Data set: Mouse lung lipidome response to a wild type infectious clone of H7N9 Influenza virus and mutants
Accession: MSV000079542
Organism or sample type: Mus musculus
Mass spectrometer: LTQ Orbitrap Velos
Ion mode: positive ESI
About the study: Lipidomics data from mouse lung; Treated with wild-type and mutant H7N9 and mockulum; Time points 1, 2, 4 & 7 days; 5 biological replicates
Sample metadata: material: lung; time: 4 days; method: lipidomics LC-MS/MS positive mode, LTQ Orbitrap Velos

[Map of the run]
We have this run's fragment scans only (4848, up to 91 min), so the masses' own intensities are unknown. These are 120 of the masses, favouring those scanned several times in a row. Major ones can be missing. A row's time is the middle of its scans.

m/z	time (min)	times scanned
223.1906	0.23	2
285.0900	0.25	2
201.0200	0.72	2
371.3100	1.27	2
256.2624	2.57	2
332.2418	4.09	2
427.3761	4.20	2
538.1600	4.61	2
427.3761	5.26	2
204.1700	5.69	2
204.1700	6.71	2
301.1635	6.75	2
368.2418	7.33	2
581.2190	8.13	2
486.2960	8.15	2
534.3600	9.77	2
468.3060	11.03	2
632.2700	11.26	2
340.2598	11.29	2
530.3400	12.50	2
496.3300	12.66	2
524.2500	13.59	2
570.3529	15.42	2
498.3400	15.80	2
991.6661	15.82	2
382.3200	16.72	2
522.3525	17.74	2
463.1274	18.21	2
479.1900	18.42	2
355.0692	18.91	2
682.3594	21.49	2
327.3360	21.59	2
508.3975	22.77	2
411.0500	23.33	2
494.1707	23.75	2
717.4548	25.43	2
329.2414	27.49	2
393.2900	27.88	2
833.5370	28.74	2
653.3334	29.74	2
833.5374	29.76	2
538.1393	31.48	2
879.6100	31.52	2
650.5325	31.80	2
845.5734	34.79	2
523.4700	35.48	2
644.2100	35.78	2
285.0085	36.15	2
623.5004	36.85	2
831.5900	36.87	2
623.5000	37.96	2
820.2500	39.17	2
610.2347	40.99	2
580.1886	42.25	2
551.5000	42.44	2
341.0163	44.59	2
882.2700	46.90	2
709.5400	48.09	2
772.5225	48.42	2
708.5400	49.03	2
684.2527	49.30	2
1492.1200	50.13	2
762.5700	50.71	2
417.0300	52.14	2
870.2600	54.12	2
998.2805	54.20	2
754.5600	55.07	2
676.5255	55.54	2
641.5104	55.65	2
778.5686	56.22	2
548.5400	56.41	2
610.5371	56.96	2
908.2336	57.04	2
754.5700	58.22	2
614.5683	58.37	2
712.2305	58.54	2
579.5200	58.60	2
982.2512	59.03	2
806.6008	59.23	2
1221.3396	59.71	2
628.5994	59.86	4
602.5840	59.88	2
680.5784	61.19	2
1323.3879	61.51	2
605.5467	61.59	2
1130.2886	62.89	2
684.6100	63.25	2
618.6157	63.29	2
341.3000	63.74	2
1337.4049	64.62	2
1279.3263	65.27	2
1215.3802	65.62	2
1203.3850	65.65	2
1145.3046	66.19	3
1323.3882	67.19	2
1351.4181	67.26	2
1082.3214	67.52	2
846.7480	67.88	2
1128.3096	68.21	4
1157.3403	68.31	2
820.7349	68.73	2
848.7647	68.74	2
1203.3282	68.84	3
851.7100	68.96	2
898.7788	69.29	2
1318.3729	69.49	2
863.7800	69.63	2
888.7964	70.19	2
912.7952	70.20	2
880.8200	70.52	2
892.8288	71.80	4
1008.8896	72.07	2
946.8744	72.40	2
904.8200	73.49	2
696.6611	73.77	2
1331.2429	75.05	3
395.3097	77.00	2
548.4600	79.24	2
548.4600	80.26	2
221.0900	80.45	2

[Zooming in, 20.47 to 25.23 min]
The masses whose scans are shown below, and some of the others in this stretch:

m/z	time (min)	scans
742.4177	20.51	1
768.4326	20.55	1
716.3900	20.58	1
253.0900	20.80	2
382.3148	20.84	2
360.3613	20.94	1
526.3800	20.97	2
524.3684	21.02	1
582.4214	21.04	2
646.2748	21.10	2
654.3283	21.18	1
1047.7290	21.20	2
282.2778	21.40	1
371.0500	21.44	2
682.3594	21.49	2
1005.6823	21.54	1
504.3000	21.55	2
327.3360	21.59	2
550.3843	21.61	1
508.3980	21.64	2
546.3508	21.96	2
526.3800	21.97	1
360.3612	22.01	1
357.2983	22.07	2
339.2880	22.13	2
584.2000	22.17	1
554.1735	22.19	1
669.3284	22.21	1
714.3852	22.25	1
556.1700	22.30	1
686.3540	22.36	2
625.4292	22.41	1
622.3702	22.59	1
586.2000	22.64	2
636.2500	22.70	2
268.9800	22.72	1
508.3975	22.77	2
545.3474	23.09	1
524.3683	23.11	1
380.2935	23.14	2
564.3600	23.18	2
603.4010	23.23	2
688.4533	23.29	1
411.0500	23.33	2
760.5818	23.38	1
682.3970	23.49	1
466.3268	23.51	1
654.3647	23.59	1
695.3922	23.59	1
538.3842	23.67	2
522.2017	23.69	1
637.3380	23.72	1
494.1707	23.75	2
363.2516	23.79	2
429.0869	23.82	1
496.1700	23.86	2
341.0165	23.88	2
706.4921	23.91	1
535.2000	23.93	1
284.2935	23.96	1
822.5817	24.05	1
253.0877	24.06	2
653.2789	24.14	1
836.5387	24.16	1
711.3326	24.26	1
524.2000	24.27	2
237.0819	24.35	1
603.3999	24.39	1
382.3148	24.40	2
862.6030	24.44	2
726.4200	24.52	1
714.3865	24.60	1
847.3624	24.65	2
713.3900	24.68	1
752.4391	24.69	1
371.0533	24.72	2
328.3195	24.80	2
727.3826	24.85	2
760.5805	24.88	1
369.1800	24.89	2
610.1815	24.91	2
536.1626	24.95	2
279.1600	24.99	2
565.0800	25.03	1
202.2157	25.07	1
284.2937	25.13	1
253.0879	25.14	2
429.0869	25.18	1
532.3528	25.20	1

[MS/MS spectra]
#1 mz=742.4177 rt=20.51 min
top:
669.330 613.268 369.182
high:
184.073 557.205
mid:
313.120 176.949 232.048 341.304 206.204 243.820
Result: Ranked ion formulas (unconfirmed): C38H66NO9P2+ 0.16. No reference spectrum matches.

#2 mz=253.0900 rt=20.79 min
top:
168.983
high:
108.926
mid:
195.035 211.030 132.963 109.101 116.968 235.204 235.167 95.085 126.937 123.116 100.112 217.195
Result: Small ions: 123.116 C9H15+, 109.101 C8H13+, 95.085 C7H11+. Formula: undetermined. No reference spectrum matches.

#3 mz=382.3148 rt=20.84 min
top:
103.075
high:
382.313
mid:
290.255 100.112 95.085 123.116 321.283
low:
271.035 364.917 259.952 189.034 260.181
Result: Small ions: 123.116 C9H15+, 103.075 C5H11O2+, 100.112 C6H14N+, 95.085 C7H11+. Formula: undetermined. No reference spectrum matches.

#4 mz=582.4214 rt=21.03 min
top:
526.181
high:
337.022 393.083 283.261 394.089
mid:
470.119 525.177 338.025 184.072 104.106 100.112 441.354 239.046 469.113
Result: Small ions: 104.106 C5H14NO+, 100.112 C6H14N+. Formula: undetermined. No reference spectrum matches.

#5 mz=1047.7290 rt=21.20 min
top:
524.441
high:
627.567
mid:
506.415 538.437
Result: Composition C52H109N2O14P2+; not identified further. This scan alone may not settle the call. Some main peaks are unassigned, so the spectrum may be mixed.

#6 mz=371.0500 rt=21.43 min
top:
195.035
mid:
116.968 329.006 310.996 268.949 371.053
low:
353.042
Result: Ranked ion formulas (unconfirmed): C15H16FN2O4S2+ 0.36. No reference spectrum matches.

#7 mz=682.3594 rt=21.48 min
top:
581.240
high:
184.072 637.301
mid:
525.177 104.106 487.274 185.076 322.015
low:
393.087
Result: Neutral losses: C2H7N to 637.301. Small ions: 104.106 C5H14NO+. Formula: undetermined. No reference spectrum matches.

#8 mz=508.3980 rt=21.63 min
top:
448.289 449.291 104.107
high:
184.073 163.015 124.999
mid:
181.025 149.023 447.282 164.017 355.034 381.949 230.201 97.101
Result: Small ions: 104.107 C5H14NO+, 97.101 C7H13+. Often a marker: 104.107 (choline); isomers are possible. Formula: undetermined. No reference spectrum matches.

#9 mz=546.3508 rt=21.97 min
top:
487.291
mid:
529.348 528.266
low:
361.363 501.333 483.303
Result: Composition C26H54NNaO7P+; not identified further. This scan alone may not settle the call. Some main peaks are unassigned, so the spectrum may be mixed.

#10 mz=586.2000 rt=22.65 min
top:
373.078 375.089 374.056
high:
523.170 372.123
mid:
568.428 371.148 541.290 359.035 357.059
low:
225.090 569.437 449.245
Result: Ranked ion formulas (unconfirmed): C28H32N3O11+ 0.14. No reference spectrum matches.

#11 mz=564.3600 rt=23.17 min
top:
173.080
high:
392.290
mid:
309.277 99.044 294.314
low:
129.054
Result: Tentative composition C28H55NO8P+.
Peak assignments:
99.044 C5H7O2+
129.054 C6H9O3+
173.080 C8H13O4+
294.314 C20H40N+
309.277 C20H37O2+
392.290 C20H43NO4P+

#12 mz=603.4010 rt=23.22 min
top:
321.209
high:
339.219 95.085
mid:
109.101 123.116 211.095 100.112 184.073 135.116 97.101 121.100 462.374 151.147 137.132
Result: Small ions: 137.132 C10H17+, 135.116 C10H15+, 123.116 C9H15+, 121.100 C9H13+, 109.101 C8H13+, 100.112 C6H14N+, 97.101 C7H13+, 95.085 C7H11+. Formula: undetermined. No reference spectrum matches.

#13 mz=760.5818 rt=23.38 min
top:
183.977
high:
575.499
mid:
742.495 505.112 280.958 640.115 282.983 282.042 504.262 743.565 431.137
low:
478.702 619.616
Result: Composition C42H83NO8P+; not identified further. Estimated probability 0.91. Likely class: Glycerophospholipids.
Peak assignments:
575.499 C37H67O4+

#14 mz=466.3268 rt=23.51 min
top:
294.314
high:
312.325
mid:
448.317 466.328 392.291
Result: Ion C23H49NO6P+, likely [M+H]+ of C23H48NO6P; structure open. Estimated probability 0.98. Likely class: Glycerophospholipids.
Peak assignments:
294.314 C20H40N+
312.325 C20H42NO+
392.291 C20H43NO4P+ loss of C3H6O2
448.317 C23H47NO5P+ loss of H2O
466.328 precursor

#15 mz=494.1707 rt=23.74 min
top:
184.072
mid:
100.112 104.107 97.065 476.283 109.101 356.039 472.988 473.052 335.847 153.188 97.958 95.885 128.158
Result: Small ions: 109.101 C8H13+, 104.107 C5H14NO+, 100.112 C6H14N+, 97.065 C6H9O+. Often a marker: 104.107 (choline); isomers are possible. Formula: undetermined. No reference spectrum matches.

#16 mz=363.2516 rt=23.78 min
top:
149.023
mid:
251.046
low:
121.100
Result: Ranked ion formulas (unconfirmed): C22H35O4+ 0.69. Top candidate: [M+H]+ of C22H34O4. Assuming C22H35O4+: assigned ions: 149.023 C8H5O3+, 121.100 C9H13+. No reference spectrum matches.

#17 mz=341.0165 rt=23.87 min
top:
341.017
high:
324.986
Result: Ranked ion formulas (unconfirmed): C10H15O9P2+ 0.45; C14H14ClN2O2S2+ 0.25. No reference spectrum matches.

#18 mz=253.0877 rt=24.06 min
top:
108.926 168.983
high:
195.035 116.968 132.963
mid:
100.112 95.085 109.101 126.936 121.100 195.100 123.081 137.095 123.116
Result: Small ions: 123.116 C9H15+, 123.081 C8H11O+, 121.100 C9H13+, 109.101 C8H13+, 95.085 C7H11+. Formula: undetermined. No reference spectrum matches.

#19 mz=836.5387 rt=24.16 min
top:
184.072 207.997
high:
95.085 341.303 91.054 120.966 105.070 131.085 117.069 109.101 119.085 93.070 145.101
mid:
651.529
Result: Lipid PS 40:6 (C46H78NO10P, [M+H]+); chains and positions are not fixed. Estimated probability 0.96.
Peak assignments:
91.054 C7H7+
93.070 C7H9+
95.085 C7H11+
105.070 C8H9+
109.101 C8H13+
117.069 C9H9+
119.085 C9H11+
131.085 C10H11+
145.101 C11H13+
184.072 C5H15NO4P+
341.303 C21H41O3+

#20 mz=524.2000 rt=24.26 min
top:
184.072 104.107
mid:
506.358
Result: Small ions: 104.107 C5H14NO+. Often a marker: 104.107 (choline); isomers are possible. Ranked ion formulas (unconfirmed): C27H30N3O8+ 0.13. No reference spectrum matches.

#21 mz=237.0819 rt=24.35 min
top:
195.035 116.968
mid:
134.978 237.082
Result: Reads as inorganic or metal-containing ion. Estimated probability 0.93.

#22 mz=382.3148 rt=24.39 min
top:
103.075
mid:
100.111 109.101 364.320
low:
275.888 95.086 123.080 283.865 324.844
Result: Small ions: 109.101 C8H13+, 103.075 C5H11O2+, 100.111 C6H14N+. Formula: undetermined. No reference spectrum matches.

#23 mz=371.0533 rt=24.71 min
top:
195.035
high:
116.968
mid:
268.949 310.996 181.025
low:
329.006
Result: Reads as metal adduct ion. Estimated probability 0.78.

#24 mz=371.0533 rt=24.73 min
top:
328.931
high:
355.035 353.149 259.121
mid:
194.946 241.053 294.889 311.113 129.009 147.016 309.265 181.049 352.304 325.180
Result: Reads as metal adduct ion. This scan alone may not settle the call. Estimated probability 0.76.

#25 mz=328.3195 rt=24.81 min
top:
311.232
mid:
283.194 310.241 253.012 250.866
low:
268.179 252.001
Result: Composition C20H42NO2+; not identified further. Some main peaks are unassigned, so the spectrum may be mixed.

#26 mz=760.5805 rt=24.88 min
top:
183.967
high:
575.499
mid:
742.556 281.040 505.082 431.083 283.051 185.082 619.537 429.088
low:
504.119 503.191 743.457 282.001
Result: Composition C42H83NO8P+; not identified further. Some main peaks are unassigned, so the spectrum may be mixed.

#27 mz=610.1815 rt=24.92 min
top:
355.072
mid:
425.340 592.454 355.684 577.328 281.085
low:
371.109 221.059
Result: Reads as siloxane background ion. This scan alone may not settle the call. Estimated probability 0.93.

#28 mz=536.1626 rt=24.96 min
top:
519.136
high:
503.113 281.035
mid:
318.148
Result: Reads as siloxane background ion. This scan alone may not settle the call. Estimated probability 0.93.

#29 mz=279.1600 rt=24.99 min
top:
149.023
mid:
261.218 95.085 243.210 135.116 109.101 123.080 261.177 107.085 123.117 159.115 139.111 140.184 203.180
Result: Small ions: 135.116 C10H15+, 123.117 C9H15+, 109.101 C8H13+, 107.085 C8H11+, 95.085 C7H11+. Formula: undetermined. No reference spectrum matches.

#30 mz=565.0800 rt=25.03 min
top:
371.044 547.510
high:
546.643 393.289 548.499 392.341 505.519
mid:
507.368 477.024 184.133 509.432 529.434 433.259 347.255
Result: Tentative composition C16H27N2O16P2+. This scan alone may not settle the call. Some main peaks are unassigned, so the spectrum may be mixed.

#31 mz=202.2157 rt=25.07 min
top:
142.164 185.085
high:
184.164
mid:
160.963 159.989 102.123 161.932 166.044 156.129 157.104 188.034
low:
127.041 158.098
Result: Tentative composition C12H28NO+. Some main peaks are unassigned, so the spectrum may be mixed.

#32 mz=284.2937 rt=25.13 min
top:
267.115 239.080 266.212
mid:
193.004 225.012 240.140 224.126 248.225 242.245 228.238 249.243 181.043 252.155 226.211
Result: Tentative composition C18H38NO+. Some main peaks are unassigned, so the spectrum may be mixed.

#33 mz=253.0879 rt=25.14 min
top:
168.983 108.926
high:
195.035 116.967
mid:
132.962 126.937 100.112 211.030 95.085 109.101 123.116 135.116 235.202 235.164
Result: Small ions: 135.116 C10H15+, 123.116 C9H15+, 109.101 C8H13+, 95.085 C7H11+. Formula: undetermined. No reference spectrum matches.

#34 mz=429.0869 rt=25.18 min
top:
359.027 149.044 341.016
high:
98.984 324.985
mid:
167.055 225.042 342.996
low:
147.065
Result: Reads as siloxane background ion. Estimated probability 0.95.

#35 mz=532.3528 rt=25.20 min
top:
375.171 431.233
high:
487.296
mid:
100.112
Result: Neutral losses: C2H7N to 487.296. Small ions: 100.112 C6H14N+. Ranked ion formulas (unconfirmed): C31H51NO4P+ 0.22. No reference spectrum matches.

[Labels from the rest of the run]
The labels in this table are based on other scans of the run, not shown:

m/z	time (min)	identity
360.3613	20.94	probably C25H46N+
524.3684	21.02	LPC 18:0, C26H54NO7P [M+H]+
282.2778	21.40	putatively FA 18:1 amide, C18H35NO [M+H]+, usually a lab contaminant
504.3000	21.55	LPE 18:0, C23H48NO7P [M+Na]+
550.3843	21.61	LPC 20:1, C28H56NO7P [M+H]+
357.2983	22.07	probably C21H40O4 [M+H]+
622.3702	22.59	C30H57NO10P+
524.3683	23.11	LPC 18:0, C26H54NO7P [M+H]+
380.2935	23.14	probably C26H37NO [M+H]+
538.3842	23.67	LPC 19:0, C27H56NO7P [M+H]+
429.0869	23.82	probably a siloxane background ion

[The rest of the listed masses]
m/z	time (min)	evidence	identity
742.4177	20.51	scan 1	unlabelled
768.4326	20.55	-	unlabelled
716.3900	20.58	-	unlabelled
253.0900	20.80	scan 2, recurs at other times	unlabelled (perhaps background, or a peak's tail)
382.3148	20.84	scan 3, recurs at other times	unlabelled (perhaps background, or a peak's tail)
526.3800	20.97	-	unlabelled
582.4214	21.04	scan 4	unlabelled
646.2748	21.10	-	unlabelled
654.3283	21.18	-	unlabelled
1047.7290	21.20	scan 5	probably C52H109N2O14P2+ (the spectrum may be mixed)
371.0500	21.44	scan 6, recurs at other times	unlabelled (perhaps background, or a peak's tail)
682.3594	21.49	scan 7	unlabelled
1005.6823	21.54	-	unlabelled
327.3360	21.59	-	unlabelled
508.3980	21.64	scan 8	unlabelled
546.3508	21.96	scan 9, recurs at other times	probably C26H54NNaO7P+ (the spectrum may be mixed) (perhaps background, or a peak's tail)
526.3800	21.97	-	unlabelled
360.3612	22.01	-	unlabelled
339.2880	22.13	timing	probably [M+H-H2O]+ of the molecule that gives 357.2983 (C21H40O4)
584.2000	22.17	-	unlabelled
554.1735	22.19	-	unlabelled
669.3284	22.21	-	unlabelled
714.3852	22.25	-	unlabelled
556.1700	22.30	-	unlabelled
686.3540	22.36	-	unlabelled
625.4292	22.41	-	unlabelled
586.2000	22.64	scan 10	unlabelled
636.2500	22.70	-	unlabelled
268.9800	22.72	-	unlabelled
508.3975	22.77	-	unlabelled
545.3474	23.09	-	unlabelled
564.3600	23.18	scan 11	tentatively C28H55NO8P+
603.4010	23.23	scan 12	unlabelled
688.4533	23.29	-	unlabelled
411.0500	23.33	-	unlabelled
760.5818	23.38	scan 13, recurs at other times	C42H83NO8P+ (perhaps background, or a peak's tail)
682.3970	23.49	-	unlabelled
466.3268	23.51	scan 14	probably C23H48NO6P [M+H]+
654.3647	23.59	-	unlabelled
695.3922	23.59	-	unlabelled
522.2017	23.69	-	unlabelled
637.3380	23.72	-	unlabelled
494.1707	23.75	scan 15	unlabelled
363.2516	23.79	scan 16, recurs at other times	unlabelled (perhaps background, or a peak's tail)
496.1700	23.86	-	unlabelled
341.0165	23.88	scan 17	unlabelled
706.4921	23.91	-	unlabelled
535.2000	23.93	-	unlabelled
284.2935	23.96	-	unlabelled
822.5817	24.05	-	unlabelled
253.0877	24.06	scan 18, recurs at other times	unlabelled (perhaps background, or a peak's tail)
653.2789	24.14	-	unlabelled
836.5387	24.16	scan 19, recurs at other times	PS 40:6, C46H78NO10P [M+H]+ (perhaps background, or a peak's tail)
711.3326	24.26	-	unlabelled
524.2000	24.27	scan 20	unlabelled
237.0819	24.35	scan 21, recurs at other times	probably an inorganic or metal-containing ion (perhaps background, or a peak's tail)
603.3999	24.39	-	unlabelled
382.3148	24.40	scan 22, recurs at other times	unlabelled (perhaps background, or a peak's tail)
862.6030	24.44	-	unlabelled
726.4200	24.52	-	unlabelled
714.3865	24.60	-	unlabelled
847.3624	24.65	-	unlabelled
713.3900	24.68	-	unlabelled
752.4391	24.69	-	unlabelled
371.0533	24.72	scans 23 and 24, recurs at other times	probably a metal adduct ion (perhaps background, or a peak's tail)
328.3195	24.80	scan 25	probably C20H42NO2+ (the spectrum may be mixed)
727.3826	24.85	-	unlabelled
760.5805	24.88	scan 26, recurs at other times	probably C42H83NO8P+ (the spectrum may be mixed) (perhaps background, or a peak's tail)
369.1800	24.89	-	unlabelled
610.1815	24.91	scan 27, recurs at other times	probably a siloxane background ion (perhaps background, or a peak's tail)
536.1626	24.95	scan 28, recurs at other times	probably a siloxane background ion (perhaps background, or a peak's tail)
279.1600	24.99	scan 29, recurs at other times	unlabelled (perhaps background, or a peak's tail)
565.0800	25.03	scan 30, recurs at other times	tentatively C16H27N2O16P2+ (the spectrum may be mixed) (perhaps background, or a peak's tail)
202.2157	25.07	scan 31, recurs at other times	tentatively C12H28NO+ (the spectrum may be mixed) (perhaps background, or a peak's tail)
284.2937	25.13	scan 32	tentatively C18H38NO+ (the spectrum may be mixed)
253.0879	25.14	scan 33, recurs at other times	unlabelled (perhaps background, or a peak's tail)
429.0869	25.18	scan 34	probably a siloxane background ion
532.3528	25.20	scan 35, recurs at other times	unlabelled (perhaps background, or a peak's tail)

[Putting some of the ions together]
- At 22.07 min, 2 masses probably come from one molecule, C21H40O4: 357.2983 [M+H]+ and 339.2880 [M+H-H2O]+.